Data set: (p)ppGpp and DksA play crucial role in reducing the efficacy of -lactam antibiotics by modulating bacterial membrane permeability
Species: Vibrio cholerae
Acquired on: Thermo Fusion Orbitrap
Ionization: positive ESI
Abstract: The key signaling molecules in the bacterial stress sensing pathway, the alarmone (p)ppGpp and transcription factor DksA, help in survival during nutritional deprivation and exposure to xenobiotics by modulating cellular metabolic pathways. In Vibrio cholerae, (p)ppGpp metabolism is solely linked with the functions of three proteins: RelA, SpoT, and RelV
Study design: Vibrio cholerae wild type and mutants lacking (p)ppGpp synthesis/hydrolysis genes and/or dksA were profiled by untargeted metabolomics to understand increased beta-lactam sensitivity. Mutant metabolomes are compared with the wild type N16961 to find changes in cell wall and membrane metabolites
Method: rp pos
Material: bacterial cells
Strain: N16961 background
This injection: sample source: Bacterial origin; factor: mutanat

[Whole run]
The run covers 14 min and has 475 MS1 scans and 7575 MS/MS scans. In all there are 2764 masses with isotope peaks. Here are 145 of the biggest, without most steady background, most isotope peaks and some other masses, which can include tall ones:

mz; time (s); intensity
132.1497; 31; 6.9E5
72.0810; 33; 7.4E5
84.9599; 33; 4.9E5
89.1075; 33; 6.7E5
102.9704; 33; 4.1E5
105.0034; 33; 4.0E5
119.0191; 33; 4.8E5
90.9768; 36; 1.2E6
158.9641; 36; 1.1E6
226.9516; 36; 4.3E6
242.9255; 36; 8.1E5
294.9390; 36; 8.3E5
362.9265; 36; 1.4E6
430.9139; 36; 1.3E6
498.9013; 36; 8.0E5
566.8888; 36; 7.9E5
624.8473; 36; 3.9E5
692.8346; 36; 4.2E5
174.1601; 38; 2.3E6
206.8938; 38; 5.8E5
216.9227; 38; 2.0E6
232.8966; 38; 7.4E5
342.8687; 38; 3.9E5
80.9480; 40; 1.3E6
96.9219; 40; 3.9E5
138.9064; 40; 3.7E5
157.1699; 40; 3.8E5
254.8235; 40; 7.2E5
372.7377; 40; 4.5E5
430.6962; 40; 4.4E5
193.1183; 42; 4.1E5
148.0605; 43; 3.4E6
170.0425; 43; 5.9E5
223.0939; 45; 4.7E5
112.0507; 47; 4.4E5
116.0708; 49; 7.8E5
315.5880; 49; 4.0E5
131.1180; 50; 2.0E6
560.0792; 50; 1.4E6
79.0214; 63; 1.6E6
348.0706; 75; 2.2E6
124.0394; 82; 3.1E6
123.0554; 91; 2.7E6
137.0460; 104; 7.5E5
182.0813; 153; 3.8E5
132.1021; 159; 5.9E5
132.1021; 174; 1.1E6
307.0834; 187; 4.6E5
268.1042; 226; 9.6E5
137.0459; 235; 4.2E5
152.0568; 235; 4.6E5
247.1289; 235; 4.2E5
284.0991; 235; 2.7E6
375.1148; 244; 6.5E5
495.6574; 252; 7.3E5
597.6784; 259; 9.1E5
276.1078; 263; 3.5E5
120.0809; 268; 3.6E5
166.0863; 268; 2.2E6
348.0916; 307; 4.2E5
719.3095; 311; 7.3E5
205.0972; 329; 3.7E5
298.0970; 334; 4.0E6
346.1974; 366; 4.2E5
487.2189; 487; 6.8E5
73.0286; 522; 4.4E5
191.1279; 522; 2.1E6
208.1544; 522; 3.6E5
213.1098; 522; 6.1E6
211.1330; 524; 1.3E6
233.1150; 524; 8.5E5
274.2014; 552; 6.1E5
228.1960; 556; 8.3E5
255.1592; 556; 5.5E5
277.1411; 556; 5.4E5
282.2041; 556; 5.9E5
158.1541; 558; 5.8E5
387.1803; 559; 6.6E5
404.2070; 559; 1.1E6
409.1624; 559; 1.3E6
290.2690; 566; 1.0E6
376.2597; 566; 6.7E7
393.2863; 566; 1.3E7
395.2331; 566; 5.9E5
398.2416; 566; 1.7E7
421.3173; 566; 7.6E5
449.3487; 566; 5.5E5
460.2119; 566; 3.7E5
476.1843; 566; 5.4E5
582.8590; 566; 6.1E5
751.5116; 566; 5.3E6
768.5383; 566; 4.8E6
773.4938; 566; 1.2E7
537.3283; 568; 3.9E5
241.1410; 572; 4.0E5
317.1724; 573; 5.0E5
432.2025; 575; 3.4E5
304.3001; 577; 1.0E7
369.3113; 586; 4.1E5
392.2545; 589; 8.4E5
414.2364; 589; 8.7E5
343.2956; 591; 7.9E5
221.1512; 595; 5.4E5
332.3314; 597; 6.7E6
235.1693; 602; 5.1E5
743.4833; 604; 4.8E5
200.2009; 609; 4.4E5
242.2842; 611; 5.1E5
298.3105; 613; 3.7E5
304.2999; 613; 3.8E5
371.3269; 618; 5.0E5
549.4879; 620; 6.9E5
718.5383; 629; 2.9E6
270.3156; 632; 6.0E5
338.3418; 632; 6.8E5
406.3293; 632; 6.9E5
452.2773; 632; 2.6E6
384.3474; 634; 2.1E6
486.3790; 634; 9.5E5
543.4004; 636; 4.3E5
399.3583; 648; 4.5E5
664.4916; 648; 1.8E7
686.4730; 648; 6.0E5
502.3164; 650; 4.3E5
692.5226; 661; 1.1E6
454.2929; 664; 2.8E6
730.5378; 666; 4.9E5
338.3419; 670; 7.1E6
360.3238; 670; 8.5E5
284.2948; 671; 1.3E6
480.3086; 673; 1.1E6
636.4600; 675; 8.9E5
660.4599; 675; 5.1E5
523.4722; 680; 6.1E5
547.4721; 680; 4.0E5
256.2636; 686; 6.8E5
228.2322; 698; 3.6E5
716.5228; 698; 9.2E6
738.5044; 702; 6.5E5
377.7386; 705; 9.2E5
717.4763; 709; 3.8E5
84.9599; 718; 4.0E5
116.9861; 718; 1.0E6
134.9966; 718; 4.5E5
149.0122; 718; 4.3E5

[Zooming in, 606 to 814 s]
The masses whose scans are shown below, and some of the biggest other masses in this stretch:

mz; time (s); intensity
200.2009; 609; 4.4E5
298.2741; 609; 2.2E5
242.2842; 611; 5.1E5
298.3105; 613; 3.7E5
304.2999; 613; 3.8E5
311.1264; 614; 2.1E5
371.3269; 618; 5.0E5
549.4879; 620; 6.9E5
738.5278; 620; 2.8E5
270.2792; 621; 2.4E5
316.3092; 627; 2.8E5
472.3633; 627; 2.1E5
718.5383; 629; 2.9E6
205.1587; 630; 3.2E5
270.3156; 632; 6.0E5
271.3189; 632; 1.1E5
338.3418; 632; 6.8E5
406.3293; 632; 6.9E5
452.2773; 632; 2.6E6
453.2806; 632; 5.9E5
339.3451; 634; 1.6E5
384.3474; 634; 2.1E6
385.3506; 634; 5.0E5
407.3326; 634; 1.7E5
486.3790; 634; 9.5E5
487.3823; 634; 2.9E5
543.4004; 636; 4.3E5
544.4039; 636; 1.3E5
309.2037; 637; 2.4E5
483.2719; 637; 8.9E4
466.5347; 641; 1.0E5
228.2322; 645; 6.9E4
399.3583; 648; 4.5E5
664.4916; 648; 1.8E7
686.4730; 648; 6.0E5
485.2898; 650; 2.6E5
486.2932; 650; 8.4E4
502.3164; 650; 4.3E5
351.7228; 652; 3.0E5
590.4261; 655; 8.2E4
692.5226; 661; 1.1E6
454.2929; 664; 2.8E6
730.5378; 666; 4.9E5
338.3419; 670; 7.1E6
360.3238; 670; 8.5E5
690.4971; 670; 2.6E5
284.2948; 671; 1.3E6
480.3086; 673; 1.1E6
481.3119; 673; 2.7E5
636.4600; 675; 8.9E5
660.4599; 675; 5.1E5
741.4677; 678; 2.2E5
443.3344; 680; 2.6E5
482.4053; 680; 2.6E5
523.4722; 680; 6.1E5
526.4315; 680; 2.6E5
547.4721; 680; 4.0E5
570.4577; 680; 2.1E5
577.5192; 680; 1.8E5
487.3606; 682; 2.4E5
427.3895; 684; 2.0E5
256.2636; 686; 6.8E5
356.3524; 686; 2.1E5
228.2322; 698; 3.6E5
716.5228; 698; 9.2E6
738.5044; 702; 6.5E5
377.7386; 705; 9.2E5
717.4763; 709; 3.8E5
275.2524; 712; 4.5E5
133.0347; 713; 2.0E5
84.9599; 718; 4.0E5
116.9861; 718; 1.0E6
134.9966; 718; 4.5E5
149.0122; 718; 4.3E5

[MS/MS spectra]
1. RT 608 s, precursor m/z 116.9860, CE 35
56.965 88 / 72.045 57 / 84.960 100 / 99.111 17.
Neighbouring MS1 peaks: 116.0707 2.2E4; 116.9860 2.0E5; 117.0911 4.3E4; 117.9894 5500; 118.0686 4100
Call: Likely inorganic or metal-containing ion. A better scan would help confirm this. (p = 0.78)

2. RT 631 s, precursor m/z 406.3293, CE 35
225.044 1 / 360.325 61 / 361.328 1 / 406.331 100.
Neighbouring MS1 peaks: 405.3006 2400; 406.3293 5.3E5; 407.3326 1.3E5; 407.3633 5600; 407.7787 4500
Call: Ion formula C23H45NNaO3+; adduct and structure open. (p = 0.92).
Ranked candidates for C23H45NO3 [M+Na]+: 0.15 Serinolamide A, CCCCCCCCCCCCCC=CCCC(=O)N(C)C(CO)COC; 0.03 11-(dodecanoylamino)undecanoic acid, CCCCCCCCCCCC(=O)NCCCCCCCCCCC(=O)O; 0.82 something else
Fragment ions: 406.331 C23H45NNaO3+ precursor; 360.325 C22H43NNaO+ (CH2O2 lost)

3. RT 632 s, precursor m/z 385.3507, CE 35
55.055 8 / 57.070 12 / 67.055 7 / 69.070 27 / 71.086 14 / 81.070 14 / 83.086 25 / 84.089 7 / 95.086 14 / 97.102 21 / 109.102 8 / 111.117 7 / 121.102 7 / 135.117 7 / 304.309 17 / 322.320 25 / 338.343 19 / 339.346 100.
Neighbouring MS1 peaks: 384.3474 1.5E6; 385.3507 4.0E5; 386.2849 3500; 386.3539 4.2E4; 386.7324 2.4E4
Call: Likely formula C23H45NO3 ([M+H]+, ion C23H46NO3+). The selected precursor is its M+1 isotope peak. (p = 0.91)

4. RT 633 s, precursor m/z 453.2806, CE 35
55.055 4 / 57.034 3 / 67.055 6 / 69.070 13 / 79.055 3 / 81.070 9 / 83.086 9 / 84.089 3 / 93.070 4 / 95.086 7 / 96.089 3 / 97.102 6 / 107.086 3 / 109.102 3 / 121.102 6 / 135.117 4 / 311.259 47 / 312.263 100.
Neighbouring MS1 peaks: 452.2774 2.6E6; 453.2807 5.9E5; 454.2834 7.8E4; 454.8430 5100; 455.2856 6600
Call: Ion formula C21H43NO7P+; adduct and structure open. The selected precursor is its M+1 isotope peak.

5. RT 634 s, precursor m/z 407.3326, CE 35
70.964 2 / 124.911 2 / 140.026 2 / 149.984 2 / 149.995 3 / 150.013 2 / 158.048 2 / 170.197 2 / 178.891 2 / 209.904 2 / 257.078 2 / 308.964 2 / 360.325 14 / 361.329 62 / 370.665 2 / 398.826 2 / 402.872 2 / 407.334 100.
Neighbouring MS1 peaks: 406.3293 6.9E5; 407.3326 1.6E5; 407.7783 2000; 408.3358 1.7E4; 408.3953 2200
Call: Ion formula C23H45NNaO3+; adduct and structure open. The selected precursor is its M+1 isotope peak.

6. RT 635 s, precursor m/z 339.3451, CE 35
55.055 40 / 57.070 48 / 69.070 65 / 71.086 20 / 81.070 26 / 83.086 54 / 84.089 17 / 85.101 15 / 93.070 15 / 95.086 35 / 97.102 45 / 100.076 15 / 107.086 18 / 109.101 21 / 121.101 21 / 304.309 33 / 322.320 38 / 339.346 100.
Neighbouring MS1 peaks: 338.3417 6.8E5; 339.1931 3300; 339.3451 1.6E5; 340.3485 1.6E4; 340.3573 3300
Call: A weak lead: FA 22:1 amide, C22H43NO, [M+H]+. The selected precursor is its M+1 isotope peak. (p = 0.91)

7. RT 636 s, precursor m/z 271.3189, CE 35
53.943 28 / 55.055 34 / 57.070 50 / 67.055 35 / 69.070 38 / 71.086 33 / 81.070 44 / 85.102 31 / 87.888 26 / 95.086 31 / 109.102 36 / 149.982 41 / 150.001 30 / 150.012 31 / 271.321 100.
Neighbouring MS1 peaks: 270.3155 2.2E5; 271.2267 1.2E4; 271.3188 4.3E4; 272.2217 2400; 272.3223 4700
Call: Best ion formula, uncertain: C18H40N+. The selected precursor is its M+1 isotope peak.

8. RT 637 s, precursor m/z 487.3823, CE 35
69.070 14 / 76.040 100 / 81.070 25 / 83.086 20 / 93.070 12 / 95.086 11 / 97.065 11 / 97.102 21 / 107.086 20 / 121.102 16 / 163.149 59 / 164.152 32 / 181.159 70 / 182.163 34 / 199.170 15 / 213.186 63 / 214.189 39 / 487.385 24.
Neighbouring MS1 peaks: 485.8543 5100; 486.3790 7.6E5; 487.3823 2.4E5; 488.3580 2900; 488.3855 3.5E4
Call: Fragments with one fitting formula: 163.149 C12H19+, 121.102 C9H13+, 107.086 C8H11+, 97.102 C7H13+, 97.065 C6H9O+, 95.086 C7H11+, 93.070 C7H9+, 83.086 C6H11+, 81.070 C6H9+, 76.040 C2H6NO2+, 69.070 C5H9+.

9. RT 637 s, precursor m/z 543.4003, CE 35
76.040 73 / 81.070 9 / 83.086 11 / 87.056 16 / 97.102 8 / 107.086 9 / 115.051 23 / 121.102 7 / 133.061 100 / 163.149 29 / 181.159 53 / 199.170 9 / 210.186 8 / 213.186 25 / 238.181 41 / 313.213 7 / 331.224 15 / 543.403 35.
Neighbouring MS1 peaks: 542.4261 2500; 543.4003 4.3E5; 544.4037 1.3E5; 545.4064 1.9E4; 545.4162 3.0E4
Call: Likely formula C29H54N2O7 ([M+H]+, ion C29H55N2O7+). (p = 0.92). Likely class: Carboxylic acids and derivatives.
Fragment ions: 543.403 C29H55N2O7+ precursor; 331.224 C16H31N2O5+; 313.213 C16H29N2O4+; 238.181 C14H24NO2+; 213.186 C13H25O2+; 210.186 C13H24NO+; 199.170 C12H23O2+; 181.159 C12H21O+; 163.149 C12H19+; 133.061 C4H9N2O3+; 121.102 C9H13+; 115.051 C4H7N2O2+; 107.086 C8H11+; 97.102 C7H13+; 87.056 C3H7N2O+; 83.086 C6H11+; 81.070 C6H9+; 76.040 C2H6NO2+

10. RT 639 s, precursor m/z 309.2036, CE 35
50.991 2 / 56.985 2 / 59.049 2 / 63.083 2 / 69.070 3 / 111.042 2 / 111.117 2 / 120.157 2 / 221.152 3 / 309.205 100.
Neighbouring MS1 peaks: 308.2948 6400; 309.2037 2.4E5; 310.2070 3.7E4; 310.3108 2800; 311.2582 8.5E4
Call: Tentatively 2,2,4-Trimethyl-1,3-pentadienol diisobutyrate, CC(C)C(=O)OCC(C)(C)C(OC(=O)C(C)C)C(C)C (C16H30O4, [M+Na]+). (p = 0.64). Likely class: Carboxylic acids and derivatives.
Ranked candidates for C16H30O4 [M+Na]+: 0.64 2,2,4-Trimethyl-1,3-pentadienol diisobutyrate, CC(C)C(=O)OCC(C)(C)C(OC(=O)C(C)C)C(C)C; 0.09 2,4,4-trimethylpentane-1,3-diyl bis(2-methylpropanoate), CC(C)C(=O)OCC(C)C(OC(=O)C(C)C)C(C)(C)C; 0.04 CCCC(=O)OC(C(C)C)C(C)(C)COC(=O)C(C)C; 0.03 [2,2,4-trimethyl-3-(2-methylpropanoyloxy)pentyl] butanoate, CCCC(=O)OCC(C)(C)C(OC(=O)C(C)C)C(C)C; 0.20 something else
Fragment ions: 309.205 C16H30NaO4+ precursor; 221.152 C12H22NaO2+ (C4H8O2 lost); 111.117 C8H15+; 111.042 C4H8NaO2+; 69.070 C5H9+; 59.049 C3H7O+

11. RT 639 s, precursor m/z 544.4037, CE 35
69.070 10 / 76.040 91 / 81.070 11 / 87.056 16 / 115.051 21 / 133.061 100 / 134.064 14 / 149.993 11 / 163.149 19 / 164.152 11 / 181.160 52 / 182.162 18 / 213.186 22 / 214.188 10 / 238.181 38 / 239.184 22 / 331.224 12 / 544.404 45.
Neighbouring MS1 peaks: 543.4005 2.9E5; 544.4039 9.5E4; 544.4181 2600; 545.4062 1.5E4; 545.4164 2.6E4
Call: Likely formula C29H54N2O7 ([M+H]+, ion C29H55N2O7+). (p = 0.86) Likely class: Carboxylic acids and derivatives. The selected precursor is its M+1 isotope peak.

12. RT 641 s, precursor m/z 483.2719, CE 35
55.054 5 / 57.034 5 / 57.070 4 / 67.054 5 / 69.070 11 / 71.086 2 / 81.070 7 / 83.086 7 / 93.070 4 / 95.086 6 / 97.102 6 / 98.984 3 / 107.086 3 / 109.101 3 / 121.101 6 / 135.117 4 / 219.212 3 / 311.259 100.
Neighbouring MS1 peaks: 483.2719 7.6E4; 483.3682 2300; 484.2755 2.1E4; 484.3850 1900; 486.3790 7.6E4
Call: A weak lead: LPG 16:1, C22H43O9P, [M+H]+. (p = 0.52).
Fragment ions: 311.259 C19H35O3+; 135.117 C10H15+; 121.101 C9H13+; 97.102 C7H13+; 95.086 C7H11+; 83.086 C6H11+; 81.070 C6H9+; 69.070 C5H9+; 67.054 C5H7+; 57.070 C4H9+; 57.034 C3H5O+; 55.054 C4H7+

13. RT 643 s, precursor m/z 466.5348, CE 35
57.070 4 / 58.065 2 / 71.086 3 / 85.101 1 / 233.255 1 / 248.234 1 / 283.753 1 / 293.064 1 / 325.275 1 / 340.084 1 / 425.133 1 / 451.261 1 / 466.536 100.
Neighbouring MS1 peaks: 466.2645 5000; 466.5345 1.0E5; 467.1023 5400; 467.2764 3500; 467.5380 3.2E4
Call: Ion formula C32H68N+; adduct and structure open. (p = 0.90). Likely class: Organonitrogen compounds.
Fragment ions: 466.536 C32H68N+ precursor; 85.101 C6H13+; 71.086 C5H11+; 58.065 C3H8N+; 57.070 C4H9+

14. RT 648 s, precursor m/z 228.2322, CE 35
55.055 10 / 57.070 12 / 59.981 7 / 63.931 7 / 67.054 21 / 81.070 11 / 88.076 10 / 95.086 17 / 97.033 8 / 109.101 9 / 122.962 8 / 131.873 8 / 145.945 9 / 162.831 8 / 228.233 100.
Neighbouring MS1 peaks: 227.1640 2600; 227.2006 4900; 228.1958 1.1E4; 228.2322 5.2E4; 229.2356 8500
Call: Ion formula C14H30NO+; adduct and structure open. (p = 0.94).
Ranked candidates for C14H29NO [M+H]+: 0.13 Tetradecanamide, CCCCCCCCCCCCCC(N)=O; 0.87 something else
Fragment ions: 228.233 C14H30NO+ precursor; 109.101 C8H13+; 95.086 C7H11+; 88.076 C4H10NO+; 81.070 C6H9+; 67.054 C5H7+; 57.070 C4H9+; 55.055 C4H7+

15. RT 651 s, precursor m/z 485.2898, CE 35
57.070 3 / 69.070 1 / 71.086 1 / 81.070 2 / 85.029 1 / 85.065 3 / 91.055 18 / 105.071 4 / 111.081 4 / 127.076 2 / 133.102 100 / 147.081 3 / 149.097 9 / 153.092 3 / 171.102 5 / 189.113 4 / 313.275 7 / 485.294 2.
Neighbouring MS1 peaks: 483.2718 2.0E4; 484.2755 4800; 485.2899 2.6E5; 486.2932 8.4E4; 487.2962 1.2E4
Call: C29H40O6, [M+H]+: CCCc1ccc(C2OC(C(O)CO)C3OC(c4ccc(CCC)cc4)OC(CCC)C3O2)cc1 or an isomer (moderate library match). Belongs to Benzene and substituted derivatives.
Fragment ions: 485.294 C29H41O6+ precursor; 153.092 C9H13O2+; 149.097 C10H13O+; 147.081 C10H11O+; 133.102 C10H13+; 111.081 C7H11O+; 105.071 C8H9+; 91.055 C7H7+

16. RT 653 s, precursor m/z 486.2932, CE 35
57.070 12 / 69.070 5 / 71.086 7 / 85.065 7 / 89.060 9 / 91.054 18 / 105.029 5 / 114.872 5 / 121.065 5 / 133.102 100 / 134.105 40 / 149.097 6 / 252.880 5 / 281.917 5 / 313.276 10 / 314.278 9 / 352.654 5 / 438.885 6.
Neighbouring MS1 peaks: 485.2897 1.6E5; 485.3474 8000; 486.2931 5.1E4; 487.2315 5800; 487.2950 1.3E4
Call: Best ion formula, uncertain: C22H46O9P+. The selected precursor is its M+1 isotope peak. (p = 0.51)

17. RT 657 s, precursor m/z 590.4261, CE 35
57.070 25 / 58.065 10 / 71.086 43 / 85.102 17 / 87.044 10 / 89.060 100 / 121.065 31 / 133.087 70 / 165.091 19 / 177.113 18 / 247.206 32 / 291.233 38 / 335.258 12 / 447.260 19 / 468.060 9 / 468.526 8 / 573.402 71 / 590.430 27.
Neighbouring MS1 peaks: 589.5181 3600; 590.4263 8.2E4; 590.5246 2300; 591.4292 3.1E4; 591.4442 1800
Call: Ion formula C31H60NO9+; adduct and structure open. (p = 1.00). Likely class: Phenol ethers.
Fragment ions: 590.430 C31H60NO9+ precursor; 573.402 C31H57O9+ (NH3 lost); 447.260 C22H39O9+; 291.233 C19H31O2+; 247.206 C17H27O+; 165.091 C10H13O2+; 121.065 C8H9O+; 87.044 C4H7O2+; 85.102 C6H13+; 71.086 C5H11+; 57.070 C4H9+

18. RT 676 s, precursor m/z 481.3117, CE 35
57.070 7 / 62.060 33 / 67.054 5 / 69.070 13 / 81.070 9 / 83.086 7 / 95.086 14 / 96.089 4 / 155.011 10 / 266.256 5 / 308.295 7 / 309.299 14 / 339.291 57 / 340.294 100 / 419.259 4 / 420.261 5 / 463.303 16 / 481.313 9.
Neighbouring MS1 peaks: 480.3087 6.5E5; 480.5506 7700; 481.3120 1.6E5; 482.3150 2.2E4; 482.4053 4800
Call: Ion formula C23H47NO7P+; adduct and structure open. The selected precursor is its M+1 isotope peak.

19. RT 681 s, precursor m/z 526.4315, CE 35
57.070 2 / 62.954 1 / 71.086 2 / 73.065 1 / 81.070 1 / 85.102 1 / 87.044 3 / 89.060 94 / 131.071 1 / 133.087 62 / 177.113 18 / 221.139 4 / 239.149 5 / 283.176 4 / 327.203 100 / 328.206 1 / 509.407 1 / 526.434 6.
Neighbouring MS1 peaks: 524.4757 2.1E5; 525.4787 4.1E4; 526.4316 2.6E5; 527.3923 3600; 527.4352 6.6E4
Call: Likely formula C27H56O8 ([M+NH4]+, ion C27H60NO8+). (p = 0.99). Likely class: Organooxygen compounds.
Ranked candidates for C27H56O8 [M+NH4]+: 0.19 CCCCCCCCCCCCCOCCOCCOCCOCCOCCOCCOCCO; 0.10 CCCCCCCCCCCC(C)OCCOCCOCCOCCOCCOCCOCCO (in silico); 0.71 something else
Fragment ions: 526.434 C27H60NO8+ precursor; 327.203 C14H31O8+; 239.149 C10H23O6+

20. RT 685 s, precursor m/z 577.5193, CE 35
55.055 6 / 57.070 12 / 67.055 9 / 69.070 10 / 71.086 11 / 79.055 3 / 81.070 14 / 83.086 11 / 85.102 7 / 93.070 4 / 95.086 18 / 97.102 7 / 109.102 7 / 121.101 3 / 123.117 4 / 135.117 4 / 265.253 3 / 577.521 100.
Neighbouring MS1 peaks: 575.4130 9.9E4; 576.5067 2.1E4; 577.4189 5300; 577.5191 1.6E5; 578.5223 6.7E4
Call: Ion formula C37H69O4+; adduct and structure open. (p = 1.00). Likely class: Glycerolipids.
Fragment ions: 577.521 C37H69O4+ precursor; 265.253 C18H33O+; 135.117 C10H15+; 123.117 C9H15+; 121.101 C9H13+; 109.102 C8H13+; 97.102 C7H13+; 95.086 C7H11+; 93.070 C7H9+; 85.102 C6H13+; 83.086 C6H11+; 81.070 C6H9+; 79.055 C6H7+; 71.086 C5H11+; 69.070 C5H9+; 67.055 C5H7+; 57.070 C4H9+; 55.055 C4H7+

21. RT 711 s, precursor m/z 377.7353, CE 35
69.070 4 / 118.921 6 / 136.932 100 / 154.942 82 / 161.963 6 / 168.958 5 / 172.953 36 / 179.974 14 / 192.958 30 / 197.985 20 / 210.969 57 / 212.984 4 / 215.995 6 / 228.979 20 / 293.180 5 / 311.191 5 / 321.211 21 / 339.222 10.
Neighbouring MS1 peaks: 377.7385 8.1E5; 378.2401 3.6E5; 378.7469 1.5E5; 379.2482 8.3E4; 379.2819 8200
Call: Likely inorganic or metal-containing ion. (p = 0.80)

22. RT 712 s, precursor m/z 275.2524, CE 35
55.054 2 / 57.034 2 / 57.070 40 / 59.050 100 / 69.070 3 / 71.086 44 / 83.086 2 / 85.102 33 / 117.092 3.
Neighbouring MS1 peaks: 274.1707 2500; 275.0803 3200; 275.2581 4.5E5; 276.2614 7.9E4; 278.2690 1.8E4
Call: Fragments with one fitting formula: 85.102 C6H13+, 71.086 C5H11+, 59.050 C3H7O+, 57.070 C4H9+.

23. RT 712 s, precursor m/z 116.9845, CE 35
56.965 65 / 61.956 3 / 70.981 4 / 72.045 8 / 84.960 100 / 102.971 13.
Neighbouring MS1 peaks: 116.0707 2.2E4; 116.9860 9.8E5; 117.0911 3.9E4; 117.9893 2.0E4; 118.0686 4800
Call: Likely inorganic or metal-containing ion. (p = 0.80)

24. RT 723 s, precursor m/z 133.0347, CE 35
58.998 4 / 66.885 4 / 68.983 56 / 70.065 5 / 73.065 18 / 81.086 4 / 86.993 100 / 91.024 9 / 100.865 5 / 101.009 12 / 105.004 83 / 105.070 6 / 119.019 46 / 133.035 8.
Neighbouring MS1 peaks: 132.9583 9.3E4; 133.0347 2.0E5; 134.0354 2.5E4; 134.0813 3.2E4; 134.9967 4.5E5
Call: Reads as magnesium adduct ion (MgC3H9O4+). (p = 0.97)

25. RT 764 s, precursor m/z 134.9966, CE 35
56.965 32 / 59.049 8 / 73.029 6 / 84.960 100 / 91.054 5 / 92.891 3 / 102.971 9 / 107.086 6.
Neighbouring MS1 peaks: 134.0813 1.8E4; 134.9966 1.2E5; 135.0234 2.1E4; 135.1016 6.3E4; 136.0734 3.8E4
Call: Reads as calcium adduct ion (CaC2H7O4+). (p = 0.78)

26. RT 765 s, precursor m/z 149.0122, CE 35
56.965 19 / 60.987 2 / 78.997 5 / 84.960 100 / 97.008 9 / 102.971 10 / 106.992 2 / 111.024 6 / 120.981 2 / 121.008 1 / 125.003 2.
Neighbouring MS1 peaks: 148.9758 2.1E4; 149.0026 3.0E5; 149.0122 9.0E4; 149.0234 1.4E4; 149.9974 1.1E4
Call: Reads as calcium adduct ion (CaC3H9O4+). (p = 0.54) The spectrum may be mixed.

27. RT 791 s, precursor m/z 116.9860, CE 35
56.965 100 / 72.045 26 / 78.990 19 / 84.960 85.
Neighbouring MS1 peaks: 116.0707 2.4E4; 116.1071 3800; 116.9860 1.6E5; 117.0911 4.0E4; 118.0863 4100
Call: Likely inorganic or metal-containing ion. A better scan would help confirm this. (p = 0.78)

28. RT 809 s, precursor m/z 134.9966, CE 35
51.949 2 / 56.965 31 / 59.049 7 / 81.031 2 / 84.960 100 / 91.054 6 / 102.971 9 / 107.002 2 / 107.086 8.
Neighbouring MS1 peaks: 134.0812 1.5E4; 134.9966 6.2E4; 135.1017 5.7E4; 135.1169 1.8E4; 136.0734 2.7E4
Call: Reads as calcium adduct ion (CaC2H7O4+). (p = 0.78) The spectrum may be mixed.

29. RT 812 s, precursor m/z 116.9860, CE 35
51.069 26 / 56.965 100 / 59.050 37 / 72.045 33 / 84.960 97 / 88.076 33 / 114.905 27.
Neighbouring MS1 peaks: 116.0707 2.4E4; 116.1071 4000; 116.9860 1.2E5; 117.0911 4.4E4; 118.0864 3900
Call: Likely inorganic or metal-containing ion. A better scan would help confirm this. (p = 0.78)

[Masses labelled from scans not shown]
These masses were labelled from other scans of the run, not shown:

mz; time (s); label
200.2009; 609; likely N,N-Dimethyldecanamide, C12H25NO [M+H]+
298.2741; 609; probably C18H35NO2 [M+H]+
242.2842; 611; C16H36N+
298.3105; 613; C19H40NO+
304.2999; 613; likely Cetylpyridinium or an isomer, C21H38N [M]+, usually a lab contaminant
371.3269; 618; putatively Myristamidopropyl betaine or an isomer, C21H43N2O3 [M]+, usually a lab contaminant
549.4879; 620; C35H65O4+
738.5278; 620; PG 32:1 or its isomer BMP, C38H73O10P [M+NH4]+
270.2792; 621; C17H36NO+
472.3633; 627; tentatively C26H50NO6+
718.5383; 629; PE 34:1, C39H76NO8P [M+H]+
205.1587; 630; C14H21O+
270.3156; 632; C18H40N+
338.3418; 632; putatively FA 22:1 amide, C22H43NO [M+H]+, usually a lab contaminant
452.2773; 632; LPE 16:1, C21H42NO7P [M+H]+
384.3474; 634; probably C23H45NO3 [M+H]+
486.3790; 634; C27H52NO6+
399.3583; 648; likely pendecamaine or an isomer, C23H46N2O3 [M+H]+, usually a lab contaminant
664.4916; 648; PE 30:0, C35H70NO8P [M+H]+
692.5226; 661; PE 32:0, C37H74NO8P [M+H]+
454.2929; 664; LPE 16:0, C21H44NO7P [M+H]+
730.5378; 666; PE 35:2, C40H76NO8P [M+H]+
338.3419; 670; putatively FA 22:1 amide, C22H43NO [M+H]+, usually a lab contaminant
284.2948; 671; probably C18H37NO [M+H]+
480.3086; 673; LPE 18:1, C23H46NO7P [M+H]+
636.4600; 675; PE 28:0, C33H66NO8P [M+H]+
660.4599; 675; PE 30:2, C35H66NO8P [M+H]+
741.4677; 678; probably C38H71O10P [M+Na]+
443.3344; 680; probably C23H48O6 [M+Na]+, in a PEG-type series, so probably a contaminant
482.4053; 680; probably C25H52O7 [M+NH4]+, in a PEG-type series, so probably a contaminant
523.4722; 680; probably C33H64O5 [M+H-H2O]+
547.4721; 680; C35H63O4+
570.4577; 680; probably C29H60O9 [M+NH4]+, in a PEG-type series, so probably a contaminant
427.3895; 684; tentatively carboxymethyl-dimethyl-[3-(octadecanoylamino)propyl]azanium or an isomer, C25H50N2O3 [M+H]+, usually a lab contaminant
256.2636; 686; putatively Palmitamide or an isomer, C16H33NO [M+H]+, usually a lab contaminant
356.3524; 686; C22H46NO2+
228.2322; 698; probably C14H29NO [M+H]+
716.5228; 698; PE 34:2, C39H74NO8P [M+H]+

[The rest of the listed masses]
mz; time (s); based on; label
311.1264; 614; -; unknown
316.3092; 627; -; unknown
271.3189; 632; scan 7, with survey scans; probably an isotope peak of 270.3156
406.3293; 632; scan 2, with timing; probably [M+Na]+ of the molecule that gives 384.3474 (C23H45NO3)
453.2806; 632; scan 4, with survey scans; probably an isotope peak of 452.2773
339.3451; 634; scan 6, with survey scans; probably an isotope peak of 338.3418
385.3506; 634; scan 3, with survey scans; probably an isotope peak of 384.3474
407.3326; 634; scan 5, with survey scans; probably an isotope peak of 406.3293
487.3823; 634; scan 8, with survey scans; probably an isotope peak of 486.3790
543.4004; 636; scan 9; probably C29H54N2O7 [M+H]+
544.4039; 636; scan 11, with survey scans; probably an isotope peak of 543.4004
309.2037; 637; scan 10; tentatively 2,2,4-Trimethyl-1,3-pentadienol diisobutyrate, C16H30O4 [M+Na]+, usually a lab contaminant
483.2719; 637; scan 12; tentatively LPG 16:1, C22H43O9P [M+H]+
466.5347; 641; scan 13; C32H68N+
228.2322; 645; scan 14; C14H30NO+
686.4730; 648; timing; probably [M+Na]+ of the molecule that gives 664.4916 (PE 30:0)
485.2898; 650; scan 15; tentatively CCCc1ccc(C2OC(C(O)CO)C3OC(c4ccc(CCC)cc4)OC(CCC)C3O2)cc1 or an isomer, C29H40O6 [M+H]+
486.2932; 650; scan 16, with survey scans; probably an isotope peak of 485.2898
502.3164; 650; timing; probably [M+NH4]+ of the molecule that gives 485.2898 (C29H40O6)
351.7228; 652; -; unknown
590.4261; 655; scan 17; C31H60NO9+, in a PEG-type series, so probably a contaminant
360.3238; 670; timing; probably [M+Na]+ of the molecule that gives 338.3419 (putatively FA 22:1 amide), usually a lab contaminant
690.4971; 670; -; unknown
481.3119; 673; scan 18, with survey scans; probably an isotope peak of 480.3086
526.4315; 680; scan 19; probably C27H56O8 [M+NH4]+, in a PEG-type series, so probably a contaminant
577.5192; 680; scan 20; C37H69O4+
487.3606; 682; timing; probably [M+Na]+ of the molecule that gives 482.4053 (C25H52O7), in a PEG-type series, so probably a contaminant
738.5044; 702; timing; probably [M+Na]+ of the molecule that gives 716.5228 (PE 34:2)
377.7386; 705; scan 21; probably an inorganic or metal-containing ion
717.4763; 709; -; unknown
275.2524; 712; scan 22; unknown
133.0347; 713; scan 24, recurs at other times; probably a magnesium adduct ion (perhaps background, or a peak's tail)
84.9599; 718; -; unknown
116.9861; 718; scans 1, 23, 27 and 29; probably an inorganic or metal-containing ion
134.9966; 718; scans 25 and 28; probably a calcium adduct ion
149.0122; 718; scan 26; probably a calcium adduct ion

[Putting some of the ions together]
- At 634 s, 2 masses probably come from one molecule, C23H45NO3: 384.3474 [M+H]+ and 406.3293 [M+Na]+.
- At 648 s, 2 masses probably come from one molecule, PE 30:0 (C35H70NO8P): 664.4916 [M+H]+ and 686.4730 [M+Na]+.
- At 650 s, 2 masses probably come from one molecule, tentatively CCCc1ccc(C2OC(C(O)CO)C3OC(c4ccc(CCC)cc4)OC(CCC)C3O2)cc1 or an isomer (C29H40O6): 485.2898 [M+H]+ and 502.3164 [M+NH4]+.
- At 670 s, 2 masses probably come from one molecule, putatively FA 22:1 amide (C22H43NO), usually a lab contaminant: 338.3419 [M+H]+ and 360.3238 [M+Na]+.
- At 680 s, 2 masses probably come from one molecule, C25H52O7, in a PEG-type series, so probably a contaminant: 482.4053 [M+NH4]+ and 487.3606 [M+Na]+.
- At 698 s, 2 masses probably come from one molecule, PE 34:2 (C39H74NO8P): 716.5228 [M+H]+ and 738.5044 [M+Na]+.